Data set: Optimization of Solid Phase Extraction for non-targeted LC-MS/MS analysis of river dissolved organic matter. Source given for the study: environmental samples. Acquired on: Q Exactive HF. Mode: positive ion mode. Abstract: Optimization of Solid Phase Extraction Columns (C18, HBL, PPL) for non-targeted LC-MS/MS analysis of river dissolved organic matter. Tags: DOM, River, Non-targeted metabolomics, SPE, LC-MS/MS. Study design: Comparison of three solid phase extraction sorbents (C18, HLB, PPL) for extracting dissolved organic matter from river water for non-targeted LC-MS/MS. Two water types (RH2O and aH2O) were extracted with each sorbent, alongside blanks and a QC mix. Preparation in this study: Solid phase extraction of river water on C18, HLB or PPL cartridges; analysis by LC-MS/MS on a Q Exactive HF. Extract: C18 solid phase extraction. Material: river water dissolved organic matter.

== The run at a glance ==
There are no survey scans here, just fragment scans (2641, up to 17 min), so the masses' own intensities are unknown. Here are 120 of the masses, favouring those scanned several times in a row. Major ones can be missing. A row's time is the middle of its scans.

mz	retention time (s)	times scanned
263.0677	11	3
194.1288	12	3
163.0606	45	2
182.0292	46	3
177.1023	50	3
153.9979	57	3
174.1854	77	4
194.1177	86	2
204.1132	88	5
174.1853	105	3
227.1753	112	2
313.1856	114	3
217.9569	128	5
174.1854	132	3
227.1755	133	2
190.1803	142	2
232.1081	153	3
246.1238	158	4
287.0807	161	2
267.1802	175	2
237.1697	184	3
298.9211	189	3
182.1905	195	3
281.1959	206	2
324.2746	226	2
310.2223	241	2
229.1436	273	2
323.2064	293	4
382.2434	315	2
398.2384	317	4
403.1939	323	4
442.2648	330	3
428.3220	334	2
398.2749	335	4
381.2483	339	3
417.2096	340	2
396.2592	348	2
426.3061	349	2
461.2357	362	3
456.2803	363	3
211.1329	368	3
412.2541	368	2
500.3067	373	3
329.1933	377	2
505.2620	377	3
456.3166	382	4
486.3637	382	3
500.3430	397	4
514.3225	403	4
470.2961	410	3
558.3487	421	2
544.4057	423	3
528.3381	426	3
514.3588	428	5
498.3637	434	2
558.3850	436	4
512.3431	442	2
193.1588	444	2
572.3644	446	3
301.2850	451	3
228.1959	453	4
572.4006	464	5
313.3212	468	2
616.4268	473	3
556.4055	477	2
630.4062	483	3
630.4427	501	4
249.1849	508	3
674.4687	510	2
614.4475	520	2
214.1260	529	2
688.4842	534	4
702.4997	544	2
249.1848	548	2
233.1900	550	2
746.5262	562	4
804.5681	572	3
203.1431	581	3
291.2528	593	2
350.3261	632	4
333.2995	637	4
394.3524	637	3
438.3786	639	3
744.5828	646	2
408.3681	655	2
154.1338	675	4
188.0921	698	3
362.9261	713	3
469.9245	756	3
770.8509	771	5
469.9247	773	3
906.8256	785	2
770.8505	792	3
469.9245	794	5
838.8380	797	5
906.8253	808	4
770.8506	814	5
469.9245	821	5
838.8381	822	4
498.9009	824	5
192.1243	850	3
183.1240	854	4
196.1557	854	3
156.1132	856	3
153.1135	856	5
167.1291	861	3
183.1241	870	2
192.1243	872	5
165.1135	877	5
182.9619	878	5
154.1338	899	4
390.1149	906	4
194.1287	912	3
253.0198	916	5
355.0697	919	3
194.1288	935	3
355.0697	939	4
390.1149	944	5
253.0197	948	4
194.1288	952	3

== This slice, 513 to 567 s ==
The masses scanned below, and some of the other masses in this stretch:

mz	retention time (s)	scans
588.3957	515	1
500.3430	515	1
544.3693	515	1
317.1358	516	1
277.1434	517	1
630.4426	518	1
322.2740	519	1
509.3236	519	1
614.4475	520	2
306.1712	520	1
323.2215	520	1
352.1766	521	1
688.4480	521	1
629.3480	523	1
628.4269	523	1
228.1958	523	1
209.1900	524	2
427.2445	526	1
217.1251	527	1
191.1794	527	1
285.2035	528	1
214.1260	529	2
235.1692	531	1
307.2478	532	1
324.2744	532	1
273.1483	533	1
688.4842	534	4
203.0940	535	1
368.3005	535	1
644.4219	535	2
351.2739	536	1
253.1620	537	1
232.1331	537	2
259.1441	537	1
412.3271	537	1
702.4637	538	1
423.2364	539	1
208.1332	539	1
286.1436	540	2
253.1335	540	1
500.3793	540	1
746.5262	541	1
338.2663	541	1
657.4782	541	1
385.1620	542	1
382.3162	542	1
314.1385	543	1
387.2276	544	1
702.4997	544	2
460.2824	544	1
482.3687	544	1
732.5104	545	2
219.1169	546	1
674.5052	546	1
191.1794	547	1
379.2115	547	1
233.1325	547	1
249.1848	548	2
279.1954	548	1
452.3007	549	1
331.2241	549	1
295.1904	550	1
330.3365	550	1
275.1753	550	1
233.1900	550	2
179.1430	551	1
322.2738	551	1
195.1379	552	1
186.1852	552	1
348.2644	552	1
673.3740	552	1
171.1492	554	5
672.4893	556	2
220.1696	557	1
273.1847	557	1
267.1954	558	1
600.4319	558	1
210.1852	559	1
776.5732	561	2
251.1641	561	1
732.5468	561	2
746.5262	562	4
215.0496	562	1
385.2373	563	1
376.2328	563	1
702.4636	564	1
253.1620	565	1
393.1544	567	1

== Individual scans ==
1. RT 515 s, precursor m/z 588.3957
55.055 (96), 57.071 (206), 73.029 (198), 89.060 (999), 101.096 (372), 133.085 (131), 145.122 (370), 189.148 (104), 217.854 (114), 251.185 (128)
C27H58NO12+; most likely C27H54O12 as [M+NH4]+. No structure assigned.
Assigned peaks: 189.148 C10H21O3+ | 145.122 C8H17O2+ | 133.085 C6H13O3+ | 101.096 C6H13O+ | 89.060 C4H9O2+ | 73.029 C3H5O2+ | 57.071 C4H9+ | 55.055 C4H7+

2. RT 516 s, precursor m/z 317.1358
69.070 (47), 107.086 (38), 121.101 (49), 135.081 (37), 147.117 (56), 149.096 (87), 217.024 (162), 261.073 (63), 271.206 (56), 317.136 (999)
Best ion formula, uncertain: C16H22NaO5+. The call may need more than this one scan.
Assigned peaks: 317.136 C16H22NaO5+ (precursor) | 261.073 C12H14NaO5+ (C4H8 lost) | 149.096 C10H13O+ | 147.117 C11H15+ | 135.081 C9H11O+ | 121.101 C9H13+ | 107.086 C8H11+ | 69.070 C5H9+

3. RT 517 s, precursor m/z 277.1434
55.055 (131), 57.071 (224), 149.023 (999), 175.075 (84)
C16H21O4+; most likely C16H20O4 as [M+H]+. No structure assigned. Likely class: Benzene and substituted derivatives.
Assigned peaks: 175.075 C11H11O2+ | 149.023 C8H5O3+ | 57.071 C4H9+ | 55.055 C4H7+
Ranked candidates for C16H20O4 [M+H]+: Phthalic acid, isobutyl 2-methylallyl ester, C=C(C)COC(=O)c1ccccc1C(=O)OCC(C)C (0.08) | C=C(C)COC(=O)c1ccccc1C(=O)OCCCC (in silico) (0.04) | other (0.88)

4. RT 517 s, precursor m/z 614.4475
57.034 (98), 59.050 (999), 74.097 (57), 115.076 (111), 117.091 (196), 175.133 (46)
Best ion formula, uncertain: C30H64NO11+. Likely class: Organooxygen compounds.
Assigned peaks: 175.133 C9H19O3+ | 117.091 C6H13O2+ | 115.076 C6H11O2+ | 59.050 C3H7O+ | 57.034 C3H5O+
Ranked candidates for C30H60O11 [M+NH4]+: CC(CO)OCC(C)OCC(C)OCC(C)OCC(C)OCC(C)OCC(C)OCC(C)OCC(C)OCC1CO1 (in silico) (0.12) | CC(O)COC(C)COC(C)COC(C)COC(C)COC(C)COC(C)COC(C)COC(C)COCC1CO1 (in silico) (0.03) | other (0.85)

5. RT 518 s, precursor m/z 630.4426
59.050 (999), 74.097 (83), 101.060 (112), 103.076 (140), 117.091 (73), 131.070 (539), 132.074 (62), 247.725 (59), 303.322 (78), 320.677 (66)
C30H64NO12+; most likely C30H60O12 as [M+NH4]+. No structure assigned.
Assigned peaks: 131.070 C6H11O3+ | 117.091 C6H13O2+ | 103.076 C5H11O2+ | 101.060 C5H9O2+ | 59.050 C3H7O+
Ranked candidates for C30H60O12 [M+NH4]+: CC(O)COC(C)COC(C)COC(C)COC(C)COC(C)COC(C)COC(C)COC(C)COC(C)C(=O)O (in silico) (0.11) | CC(O)COC(C)COC(C)COC(C)COC(C)COC(C)COC(C)COC(C)COC(C)COCCC(=O)O (0.04) | other (0.85)

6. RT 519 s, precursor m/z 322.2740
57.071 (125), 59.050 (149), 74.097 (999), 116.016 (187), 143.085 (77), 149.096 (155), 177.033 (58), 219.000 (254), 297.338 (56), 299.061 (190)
Ion formula C20H36NO2+; adduct and structure open.
Assigned peaks: 149.096 C10H13O+ | 143.085 C11H11+ | 74.097 C4H12N+ | 59.050 C3H7O+ | 57.071 C4H9+

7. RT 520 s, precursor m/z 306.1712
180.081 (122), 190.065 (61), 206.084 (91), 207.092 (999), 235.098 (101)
Best ion formula, uncertain: C18H20N5+. Likely class: Benzene and substituted derivatives.
Assigned peaks: 235.098 C14H11N4+ (C4H9N lost) | 207.092 C14H11N2+ (C4H9N3 lost) | 190.065 C14H8N+ | 180.081 C13H10N+

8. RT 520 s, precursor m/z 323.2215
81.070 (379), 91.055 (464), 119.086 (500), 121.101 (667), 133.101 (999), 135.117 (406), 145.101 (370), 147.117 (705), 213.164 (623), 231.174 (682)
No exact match. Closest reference: MG 18:3 ([M+H]+ 353.2686), shifted by -30.0470 (-C2H6). Ion C19H31O4+, neutral C19H30O4. The link is tentative.
Assigned peaks: 231.174 C16H23O+ (C3H8O3 lost) | 213.164 C16H21+ | 147.117 C11H15+ | 145.101 C11H13+ | 135.117 C10H15+ | 133.101 C10H13+ | 121.101 C9H13+ | 119.086 C9H11+ | 91.055 C7H7+ | 81.070 C6H9+

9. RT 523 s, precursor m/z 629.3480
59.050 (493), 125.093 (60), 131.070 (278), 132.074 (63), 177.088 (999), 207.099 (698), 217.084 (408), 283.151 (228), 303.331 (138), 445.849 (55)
Fragments with one fitting formula: 131.070 C6H11O3+. Formula: undetermined. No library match.

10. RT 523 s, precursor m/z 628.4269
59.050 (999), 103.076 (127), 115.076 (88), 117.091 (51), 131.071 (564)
C30H62NO12+; most likely C30H58O12 as [M+NH4]+. No structure assigned.
Assigned peaks: 131.071 C6H11O3+ | 117.091 C6H13O2+ | 115.076 C6H11O2+ | 103.076 C5H11O2+ | 59.050 C3H7O+

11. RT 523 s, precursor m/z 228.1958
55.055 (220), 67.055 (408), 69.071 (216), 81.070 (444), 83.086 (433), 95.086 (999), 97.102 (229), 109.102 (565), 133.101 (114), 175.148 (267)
Ion formula C13H26NO2+; adduct and structure open.
Assigned peaks: 175.148 C13H19+ (2 H2O + NH3 lost) | 133.101 C10H13+ | 109.102 C8H13+ | 97.102 C7H13+ | 95.086 C7H11+ | 83.086 C6H11+ | 81.070 C6H9+ | 69.071 C5H9+ | 67.055 C5H7+ | 55.055 C4H7+

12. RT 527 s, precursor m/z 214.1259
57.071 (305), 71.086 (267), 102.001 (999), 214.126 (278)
Best structure, with high confidence: Octhilinone, CCCCCCCCn1sccc1=O (C11H19NOS, [M+H]+).
Assigned peaks: 214.126 C11H20NOS+ (precursor) | 102.001 C3H4NOS+ | 71.086 C5H11+ | 57.071 C4H9+
Ranked candidates for C11H19NOS [M+H]+: Octhilinone, CCCCCCCCn1sccc1=O (0.97) | other (0.03)

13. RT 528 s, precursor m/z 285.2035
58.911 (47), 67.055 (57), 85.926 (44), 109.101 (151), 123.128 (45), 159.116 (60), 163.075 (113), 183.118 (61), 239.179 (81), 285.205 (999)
Ion formula C14H30NaO4+; adduct and structure open. Another ion of the same compound would help confirm this.

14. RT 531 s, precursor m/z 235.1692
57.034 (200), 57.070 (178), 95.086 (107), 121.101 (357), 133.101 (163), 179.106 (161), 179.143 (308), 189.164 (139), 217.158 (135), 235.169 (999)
C15H23O2+; most likely C15H22O2 as [M+H]+. No structure assigned.
Assigned peaks: 235.169 C15H23O2+ (precursor) | 217.158 C15H21O+ (H2O lost) | 189.164 C14H21+ (CH2O2 lost) | 179.143 C12H19O+ (C3H4O lost) | 179.106 C11H15O2+ (C4H8 lost) | 133.101 C10H13+ | 121.101 C9H13+ | 95.086 C7H11+ | 57.070 C4H9+ | 57.034 C3H5O+

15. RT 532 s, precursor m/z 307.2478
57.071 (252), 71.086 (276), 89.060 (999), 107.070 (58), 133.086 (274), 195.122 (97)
[M+H]+ of C16H34O5, probably CCCCCCCCOCCOCCOCCOCCO. Likely class: Organooxygen compounds.
Assigned peaks: 195.122 C8H19O5+ | 133.086 C6H13O3+ | 107.070 C4H11O3+ | 89.060 C4H9O2+ | 71.086 C5H11+ | 57.071 C4H9+
Ranked candidates for C16H34O5 [M+H]+: CCCCCCCCOCCOCCOCCOCCO (0.82) | other (0.18)

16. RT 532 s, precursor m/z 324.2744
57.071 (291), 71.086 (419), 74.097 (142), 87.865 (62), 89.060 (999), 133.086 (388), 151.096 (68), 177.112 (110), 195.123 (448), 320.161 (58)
Elutes with scan 15, and together they fit one molecule, C16H34O5, as [M+H]+ there and [M+NH4]+ here. [M+NH4]+ of C16H34O5; best candidate, uncertain: CCCCCCCCOCCOCCOCCOCCO. Likely class: Organooxygen compounds.
Assigned peaks: 195.123 C8H19O5+ | 177.112 C8H17O4+ | 151.096 C6H15O4+ | 133.086 C6H13O3+ | 89.060 C4H9O2+ | 71.086 C5H11+ | 57.071 C4H9+
Ranked candidates for C16H34O5 [M+NH4]+: CCCCCCCCOCCOCCOCCOCCO (0.62) | other (0.38)

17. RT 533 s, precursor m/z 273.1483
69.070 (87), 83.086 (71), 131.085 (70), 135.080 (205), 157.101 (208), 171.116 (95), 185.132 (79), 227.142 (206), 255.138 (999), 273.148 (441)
C17H21O3+; most likely C17H20O3 as [M+H]+. No structure assigned.
Assigned peaks: 273.148 C17H21O3+ (precursor) | 255.138 C17H19O2+ (H2O lost) | 185.132 C14H17+ (C3H4O3 lost) | 171.116 C13H15+ | 157.101 C12H13+ | 135.080 C9H11O+ | 83.086 C6H11+ | 69.070 C5H9+

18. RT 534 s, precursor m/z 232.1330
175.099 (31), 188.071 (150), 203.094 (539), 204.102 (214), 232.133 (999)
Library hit: 7-Diethylamino-4-methylcoumarin; C14H17NO2; [M+H]+; CCN(CC)c1ccc2c(C)cc(=O)oc2c1. Class: Phenylpropanoids and polyketides > Coumarins and derivatives.
Assigned peaks: 232.133 C14H18NO2+ (precursor) | 204.102 C12H14NO2+ (C2H4 lost) | 203.094 C12H13NO2+• | 188.071 C11H10NO2+ (C3H8 lost)

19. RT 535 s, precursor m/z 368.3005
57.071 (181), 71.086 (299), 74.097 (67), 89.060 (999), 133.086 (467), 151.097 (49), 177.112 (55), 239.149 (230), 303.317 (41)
[M+NH4]+ of C18H38O6, probably 3,6,9,12,15-Pentaoxatricosan-1-ol, CCCCCCCCOCCOCCOCCOCCOCCO. Likely class: Organooxygen compounds.
Assigned peaks: 239.149 C10H23O6+ | 177.112 C8H17O4+ | 151.097 C6H15O4+ | 133.086 C6H13O3+ | 89.060 C4H9O2+ | 71.086 C5H11+ | 57.071 C4H9+
Ranked candidates for C18H38O6 [M+NH4]+: 3,6,9,12,15-Pentaoxatricosan-1-ol, CCCCCCCCOCCOCCOCCOCCOCCO (0.70) | other (0.30)

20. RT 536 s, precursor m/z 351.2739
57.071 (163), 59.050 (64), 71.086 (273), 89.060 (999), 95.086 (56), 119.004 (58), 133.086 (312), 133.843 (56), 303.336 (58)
Appears at about the same time as scan 19, and together they fit one molecule, C18H38O6, as [M+NH4]+ there and [M+H]+ here. The ion is then C18H39O6+.
Assigned peaks: 133.086 C6H13O3+ | 95.086 C7H11+ | 89.060 C4H9O2+ | 71.086 C5H11+ | 59.050 C3H7O+ | 57.071 C4H9+
Ranked candidates for C18H38O6 [M+H]+: 3,6,9,12,15-Pentaoxatricosan-1-ol, CCCCCCCCOCCOCCOCCOCCOCCO (0.46) | other (0.54)

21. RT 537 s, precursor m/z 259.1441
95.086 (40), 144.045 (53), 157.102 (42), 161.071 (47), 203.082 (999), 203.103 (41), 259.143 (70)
Best ion formula, uncertain: C15H19N2O2+.
Assigned peaks: 259.143 C15H19N2O2+ (precursor) | 203.082 C11H11N2O2+ (C4H8 lost) | 161.071 C9H9N2O+ (C6H10O lost) | 157.102 C12H13+ | 144.045 C9H6NO+ | 95.086 C7H11+

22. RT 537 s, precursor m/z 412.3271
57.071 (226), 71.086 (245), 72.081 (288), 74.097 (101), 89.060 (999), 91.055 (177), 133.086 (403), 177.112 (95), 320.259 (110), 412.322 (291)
Ion formula C20H46NO7+; adduct and structure open. Likely class: Organooxygen compounds.
Assigned peaks: 177.112 C8H17O4+ | 133.086 C6H13O3+ | 91.055 C7H7+ | 89.060 C4H9O2+ | 71.086 C5H11+ | 57.071 C4H9+

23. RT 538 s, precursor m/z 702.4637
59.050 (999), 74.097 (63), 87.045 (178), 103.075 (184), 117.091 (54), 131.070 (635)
C33H68NO14+; most likely C33H64O14 as [M+NH4]+. No structure assigned. Likely class: Carboxylic acids and derivatives.
Assigned peaks: 131.070 C6H11O3+ | 117.091 C6H13O2+ | 103.075 C5H11O2+ | 87.045 C4H7O2+ | 59.050 C3H7O+

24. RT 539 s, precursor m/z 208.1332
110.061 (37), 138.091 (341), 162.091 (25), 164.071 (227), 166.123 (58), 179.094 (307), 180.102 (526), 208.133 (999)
Ion formula C12H18NO2+; adduct and structure open. Likely class: Organooxygen compounds.
Assigned peaks: 208.133 C12H18NO2+ (precursor) | 180.102 C10H14NO2+ (C2H4 lost) | 179.094 C10H13NO2+• | 166.123 C10H16NO+ (C2H2O lost) | 164.071 C9H10NO2+ (C3H8 lost) | 162.091 C10H12NO+ (C2H6O lost) | 138.091 C8H12NO+ (C4H6O lost) | 110.061 C6H8NO+ (C6H10O lost)

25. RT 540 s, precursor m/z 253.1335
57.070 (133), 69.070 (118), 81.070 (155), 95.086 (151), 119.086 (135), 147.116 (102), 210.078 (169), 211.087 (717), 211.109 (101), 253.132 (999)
C16H17N2O+; most likely C16H16N2O as [M+H]+. No structure assigned.
Assigned peaks: 253.132 C16H17N2O+ (precursor) | 211.087 C13H11N2O+ (C3H6 lost) | 119.086 C9H11+ | 95.086 C7H11+ | 81.070 C6H9+ | 69.070 C5H9+ | 57.070 C4H9+

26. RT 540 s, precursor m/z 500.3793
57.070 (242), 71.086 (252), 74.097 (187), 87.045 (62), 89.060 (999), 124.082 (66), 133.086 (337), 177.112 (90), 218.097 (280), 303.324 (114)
C24H54NO9+; most likely C24H50O9 as [M+NH4]+. No structure assigned.
Assigned peaks: 177.112 C8H17O4+ | 133.086 C6H13O3+ | 89.060 C4H9O2+ | 87.045 C4H7O2+ | 71.086 C5H11+ | 57.070 C4H9+

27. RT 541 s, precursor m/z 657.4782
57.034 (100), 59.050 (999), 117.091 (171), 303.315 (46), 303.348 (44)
[M+H]+ of C33H68O12, probably PPG (11), CC(O)COC(C)COC(C)COC(C)COC(C)COC(C)COC(C)COC(C)COC(C)COC(C)COC(C)CO. Likely class: Organooxygen compounds.
Assigned peaks: 117.091 C6H13O2+ | 59.050 C3H7O+ | 57.034 C3H5O+
Ranked candidates for C33H68O12 [M+H]+: PPG (11), CC(O)COC(C)COC(C)COC(C)COC(C)COC(C)COC(C)COC(C)COC(C)COC(C)COC(C)CO (0.90) | other (0.10)

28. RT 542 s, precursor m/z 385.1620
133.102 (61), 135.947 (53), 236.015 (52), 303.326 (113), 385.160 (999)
Best ion formula, uncertain: C20H26NaO6+. Another ion of the same compound would help confirm this.

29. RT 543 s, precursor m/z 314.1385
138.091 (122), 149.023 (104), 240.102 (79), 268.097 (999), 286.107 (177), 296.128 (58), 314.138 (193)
[M+H]+ of C18H19NO4, probably 2-[4-(Diethylamino)-2-hydroxybenzoyl]benzoic acid, CCN(CC)c1ccc(C(=O)c2ccccc2C(=O)O)c(O)c1. Likely class: Benzene and substituted derivatives.
Assigned peaks: 314.138 C18H20NO4+ (precursor) | 296.128 C18H18NO3+ (H2O lost) | 286.107 C16H16NO4+ (C2H4 lost) | 268.097 C16H14NO3+ (C2H6O lost) | 240.102 C15H14NO2+ (C3H6O2 lost) | 149.023 C8H5O3+ | 138.091 C8H12NO+
Ranked candidates for C18H19NO4 [M+H]+: 2-[4-(Diethylamino)-2-hydroxybenzoyl]benzoic acid, CCN(CC)c1ccc(C(=O)c2ccccc2C(=O)O)c(O)c1 (0.78) | other (0.22)

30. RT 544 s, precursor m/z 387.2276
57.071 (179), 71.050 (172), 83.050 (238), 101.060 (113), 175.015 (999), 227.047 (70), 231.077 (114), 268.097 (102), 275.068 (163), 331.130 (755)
Fragments with one fitting formula: 101.060 C5H9O2+, 83.050 C5H7O+. Formula: undetermined. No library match.

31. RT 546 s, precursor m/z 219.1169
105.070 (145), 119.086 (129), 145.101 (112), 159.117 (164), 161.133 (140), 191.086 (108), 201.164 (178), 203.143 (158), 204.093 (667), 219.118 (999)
Ion formula C17H15+; adduct and structure open.

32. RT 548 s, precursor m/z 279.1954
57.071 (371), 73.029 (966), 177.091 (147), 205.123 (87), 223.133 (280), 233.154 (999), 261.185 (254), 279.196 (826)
[M+H]+ of C17H26O3; best candidate, uncertain: 1-(3,5-ditert-butyl-4-hydroxyphenyl)-3-hydroxypropan-1-one, CC(C)(C)c1cc(C(=O)CCO)cc(C(C)(C)C)c1O. Likely class: Organooxygen compounds.
Assigned peaks: 279.196 C17H27O3+ (precursor) | 261.185 C17H25O2+ (H2O lost) | 233.154 C15H21O2+ (C2H6O lost) | 223.133 C13H19O3+ (C4H8 lost) | 205.123 C13H17O2+ (C4H10O lost) | 177.091 C11H13O2+ | 73.029 C3H5O2+ | 57.071 C4H9+
Ranked candidates for C17H26O3 [M+H]+: 1-(3,5-ditert-butyl-4-hydroxyphenyl)-3-hydroxypropan-1-one, CC(C)(C)c1cc(C(=O)CCO)cc(C(C)(C)C)c1O (0.52) | other (0.48)

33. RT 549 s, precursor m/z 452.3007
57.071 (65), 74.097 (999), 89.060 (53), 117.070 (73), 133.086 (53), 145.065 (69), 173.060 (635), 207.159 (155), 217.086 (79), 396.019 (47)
Fragments with one fitting formula: 133.086 C6H13O3+, 117.070 C9H9+, 89.060 C4H9O2+. Formula: undetermined. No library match.

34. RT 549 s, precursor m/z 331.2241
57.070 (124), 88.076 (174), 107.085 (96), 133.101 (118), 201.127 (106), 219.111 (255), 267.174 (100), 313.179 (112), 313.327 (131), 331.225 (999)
Fragments with one fitting formula: 133.101 C10H13+, 107.085 C8H11+, 88.076 C4H10NO+. Formula: undetermined. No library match.

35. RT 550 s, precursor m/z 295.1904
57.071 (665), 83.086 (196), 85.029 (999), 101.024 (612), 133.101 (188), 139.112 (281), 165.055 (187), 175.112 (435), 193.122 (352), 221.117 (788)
C17H27O4+; most likely C17H26O4 as [M+H]+. No structure assigned.
Assigned peaks: 221.117 C13H17O3+ (C4H10O lost) | 193.122 C12H17O2+ | 175.112 C12H15O+ | 165.055 C9H9O3+ | 139.112 C9H15O+ | 133.101 C10H13+ | 101.024 C4H5O3+ | 85.029 C4H5O2+ | 83.086 C6H11+ | 57.071 C4H9+

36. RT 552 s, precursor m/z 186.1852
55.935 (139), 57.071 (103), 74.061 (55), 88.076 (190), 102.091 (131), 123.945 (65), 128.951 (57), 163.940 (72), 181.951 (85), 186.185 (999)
C11H24NO+; most likely C11H23NO as [M+H]+. No structure assigned.

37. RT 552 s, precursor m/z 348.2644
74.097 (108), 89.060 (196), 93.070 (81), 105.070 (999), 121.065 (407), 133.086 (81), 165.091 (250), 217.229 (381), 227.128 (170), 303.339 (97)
C20H34N3O2+; most likely C20H33N3O2 as [M+H]+. No structure assigned.
Assigned peaks: 165.091 C10H13O2+ | 121.065 C8H9O+ | 105.070 C8H9+ | 93.070 C7H9+ | 74.097 C4H12N+

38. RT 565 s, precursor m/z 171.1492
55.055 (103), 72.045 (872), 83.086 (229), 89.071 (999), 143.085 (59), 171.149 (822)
C9H19N2O+; most likely C9H18N2O as [M+H]+. No structure assigned.
Assigned peaks: 171.149 C9H19N2O+ (precursor) | 89.071 C3H9N2O+ (C6H10 lost) | 83.086 C6H11+ (C3H8N2O lost) | 72.045 C3H6NO+ (C6H13N lost) | 55.055 C4H7+
Ranked candidates for C9H18N2O [M+H]+: 3-Cyclohexyl-1,1-dimethylurea, CN(C)C(=O)NC1CCCCC1 (0.24) | other (0.76)

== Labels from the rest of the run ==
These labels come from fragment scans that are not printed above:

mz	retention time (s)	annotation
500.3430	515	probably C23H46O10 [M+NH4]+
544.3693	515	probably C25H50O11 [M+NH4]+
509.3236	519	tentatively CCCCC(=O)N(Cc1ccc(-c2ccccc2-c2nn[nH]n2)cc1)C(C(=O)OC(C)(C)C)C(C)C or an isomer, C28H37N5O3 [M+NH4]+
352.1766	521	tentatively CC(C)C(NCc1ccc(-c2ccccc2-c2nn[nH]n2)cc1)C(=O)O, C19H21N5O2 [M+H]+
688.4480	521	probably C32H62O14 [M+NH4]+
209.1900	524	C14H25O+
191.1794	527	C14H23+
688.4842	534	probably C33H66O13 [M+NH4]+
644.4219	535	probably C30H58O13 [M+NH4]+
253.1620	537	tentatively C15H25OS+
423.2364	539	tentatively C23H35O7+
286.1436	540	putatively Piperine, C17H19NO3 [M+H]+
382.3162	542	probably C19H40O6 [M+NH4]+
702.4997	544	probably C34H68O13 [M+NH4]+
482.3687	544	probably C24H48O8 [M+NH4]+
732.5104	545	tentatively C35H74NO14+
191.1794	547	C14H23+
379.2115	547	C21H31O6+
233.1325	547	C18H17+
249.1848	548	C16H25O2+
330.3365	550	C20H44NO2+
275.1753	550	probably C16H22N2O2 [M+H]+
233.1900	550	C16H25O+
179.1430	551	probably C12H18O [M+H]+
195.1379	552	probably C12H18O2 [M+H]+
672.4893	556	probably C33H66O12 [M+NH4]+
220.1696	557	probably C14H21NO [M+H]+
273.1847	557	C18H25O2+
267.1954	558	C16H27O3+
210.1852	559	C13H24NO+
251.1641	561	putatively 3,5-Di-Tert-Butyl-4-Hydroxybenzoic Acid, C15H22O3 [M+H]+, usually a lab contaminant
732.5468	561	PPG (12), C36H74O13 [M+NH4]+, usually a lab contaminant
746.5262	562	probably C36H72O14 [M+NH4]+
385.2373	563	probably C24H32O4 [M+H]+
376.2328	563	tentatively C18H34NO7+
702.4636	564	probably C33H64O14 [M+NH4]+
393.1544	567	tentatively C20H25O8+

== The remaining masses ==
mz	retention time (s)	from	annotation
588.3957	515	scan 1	probably C27H54O12 [M+NH4]+
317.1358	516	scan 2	tentatively C16H22NaO5+
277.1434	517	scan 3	probably C16H20O4 [M+H]+
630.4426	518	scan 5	probably C30H60O12 [M+NH4]+, in a PEG-type series, so probably a contaminant
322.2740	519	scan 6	C20H36NO2+
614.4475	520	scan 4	tentatively C30H64NO11+
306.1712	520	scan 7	tentatively C18H20N5+
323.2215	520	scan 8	probably C19H30O4 [M+H]+
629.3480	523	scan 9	unknown
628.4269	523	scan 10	probably C30H58O12 [M+NH4]+
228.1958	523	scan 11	C13H26NO2+
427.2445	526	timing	probably [2M+H]+ of the molecule that gives 214.1260 (Octhilinone), usually a lab contaminant
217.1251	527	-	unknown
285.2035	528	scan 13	probably C14H30NaO4+
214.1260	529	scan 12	Octhilinone, C11H19NOS [M+H]+, usually a lab contaminant
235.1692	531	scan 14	probably C15H22O2 [M+H]+
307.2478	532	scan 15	likely CCCCCCCCOCCOCCOCCOCCO, C16H34O5 [M+H]+, usually a lab contaminant
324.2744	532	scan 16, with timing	probably [M+NH4]+ of the molecule that gives 307.2478 (likely CCCCCCCCOCCOCCOCCOCCO), usually a lab contaminant
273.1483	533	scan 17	probably C17H20O3 [M+H]+
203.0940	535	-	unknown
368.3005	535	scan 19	likely 3,6,9,12,15-Pentaoxatricosan-1-ol, C18H38O6 [M+NH4]+, usually a lab contaminant
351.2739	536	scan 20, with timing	probably [M+H]+ of the molecule that gives 368.3005 (likely 3,6,9,12,15-Pentaoxatricosan-1-ol), usually a lab contaminant
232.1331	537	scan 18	putatively 7-Diethylamino-4-methylcoumarin, C14H17NO2 [M+H]+, usually a lab contaminant
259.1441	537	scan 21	tentatively C15H19N2O2+
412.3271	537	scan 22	C20H46NO7+
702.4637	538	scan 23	probably C33H64O14 [M+NH4]+
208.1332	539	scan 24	C12H18NO2+
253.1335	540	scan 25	probably C16H16N2O [M+H]+
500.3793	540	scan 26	probably C24H50O9 [M+NH4]+
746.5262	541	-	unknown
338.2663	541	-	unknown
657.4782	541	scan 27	likely PPG (11), C33H68O12 [M+H]+, usually a lab contaminant
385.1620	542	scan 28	tentatively C20H26NaO6+
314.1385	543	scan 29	likely 2-[4-(Diethylamino)-2-hydroxybenzoyl]benzoic acid, C18H19NO4 [M+H]+, usually a lab contaminant
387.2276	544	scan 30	unknown
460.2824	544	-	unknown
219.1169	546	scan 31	probably C17H15+
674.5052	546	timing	probably [M+NH4]+ of the molecule that gives 657.4782 (likely PPG (11)), usually a lab contaminant
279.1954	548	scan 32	tentatively 1-(3,5-ditert-butyl-4-hydroxyphenyl)-3-hydroxypropan-1-one, C17H26O3 [M+H]+
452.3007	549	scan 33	unknown
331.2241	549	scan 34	unknown
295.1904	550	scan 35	probably C17H26O4 [M+H]+
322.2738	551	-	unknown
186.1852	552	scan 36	probably C11H23NO [M+H]+
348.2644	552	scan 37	probably C20H33N3O2 [M+H]+
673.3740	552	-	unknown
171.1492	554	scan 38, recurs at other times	probably C9H18N2O [M+H]+ (perhaps background, or a peak's tail)
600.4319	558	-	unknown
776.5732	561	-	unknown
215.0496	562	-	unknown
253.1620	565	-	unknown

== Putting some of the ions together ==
- At 529 s, 2 masses probably come from one molecule, Octhilinone (C11H19NOS), usually a lab contaminant: 214.1260 [M+H]+ and 427.2445 [2M+H]+.
- At 532 s, 2 masses probably come from one molecule, likely CCCCCCCCOCCOCCOCCOCCO (C16H34O5), usually a lab contaminant: 307.2478 [M+H]+ and 324.2744 [M+NH4]+.
- At 535 s, 2 masses probably come from one molecule, likely 3,6,9,12,15-Pentaoxatricosan-1-ol (C18H38O6), usually a lab contaminant: 368.3005 [M+NH4]+ and 351.2739 [M+H]+.
- At 541 s, 2 masses probably come from one molecule, likely PPG (11) (C33H68O12), usually a lab contaminant: 657.4782 [M+H]+ and 674.5052 [M+NH4]+.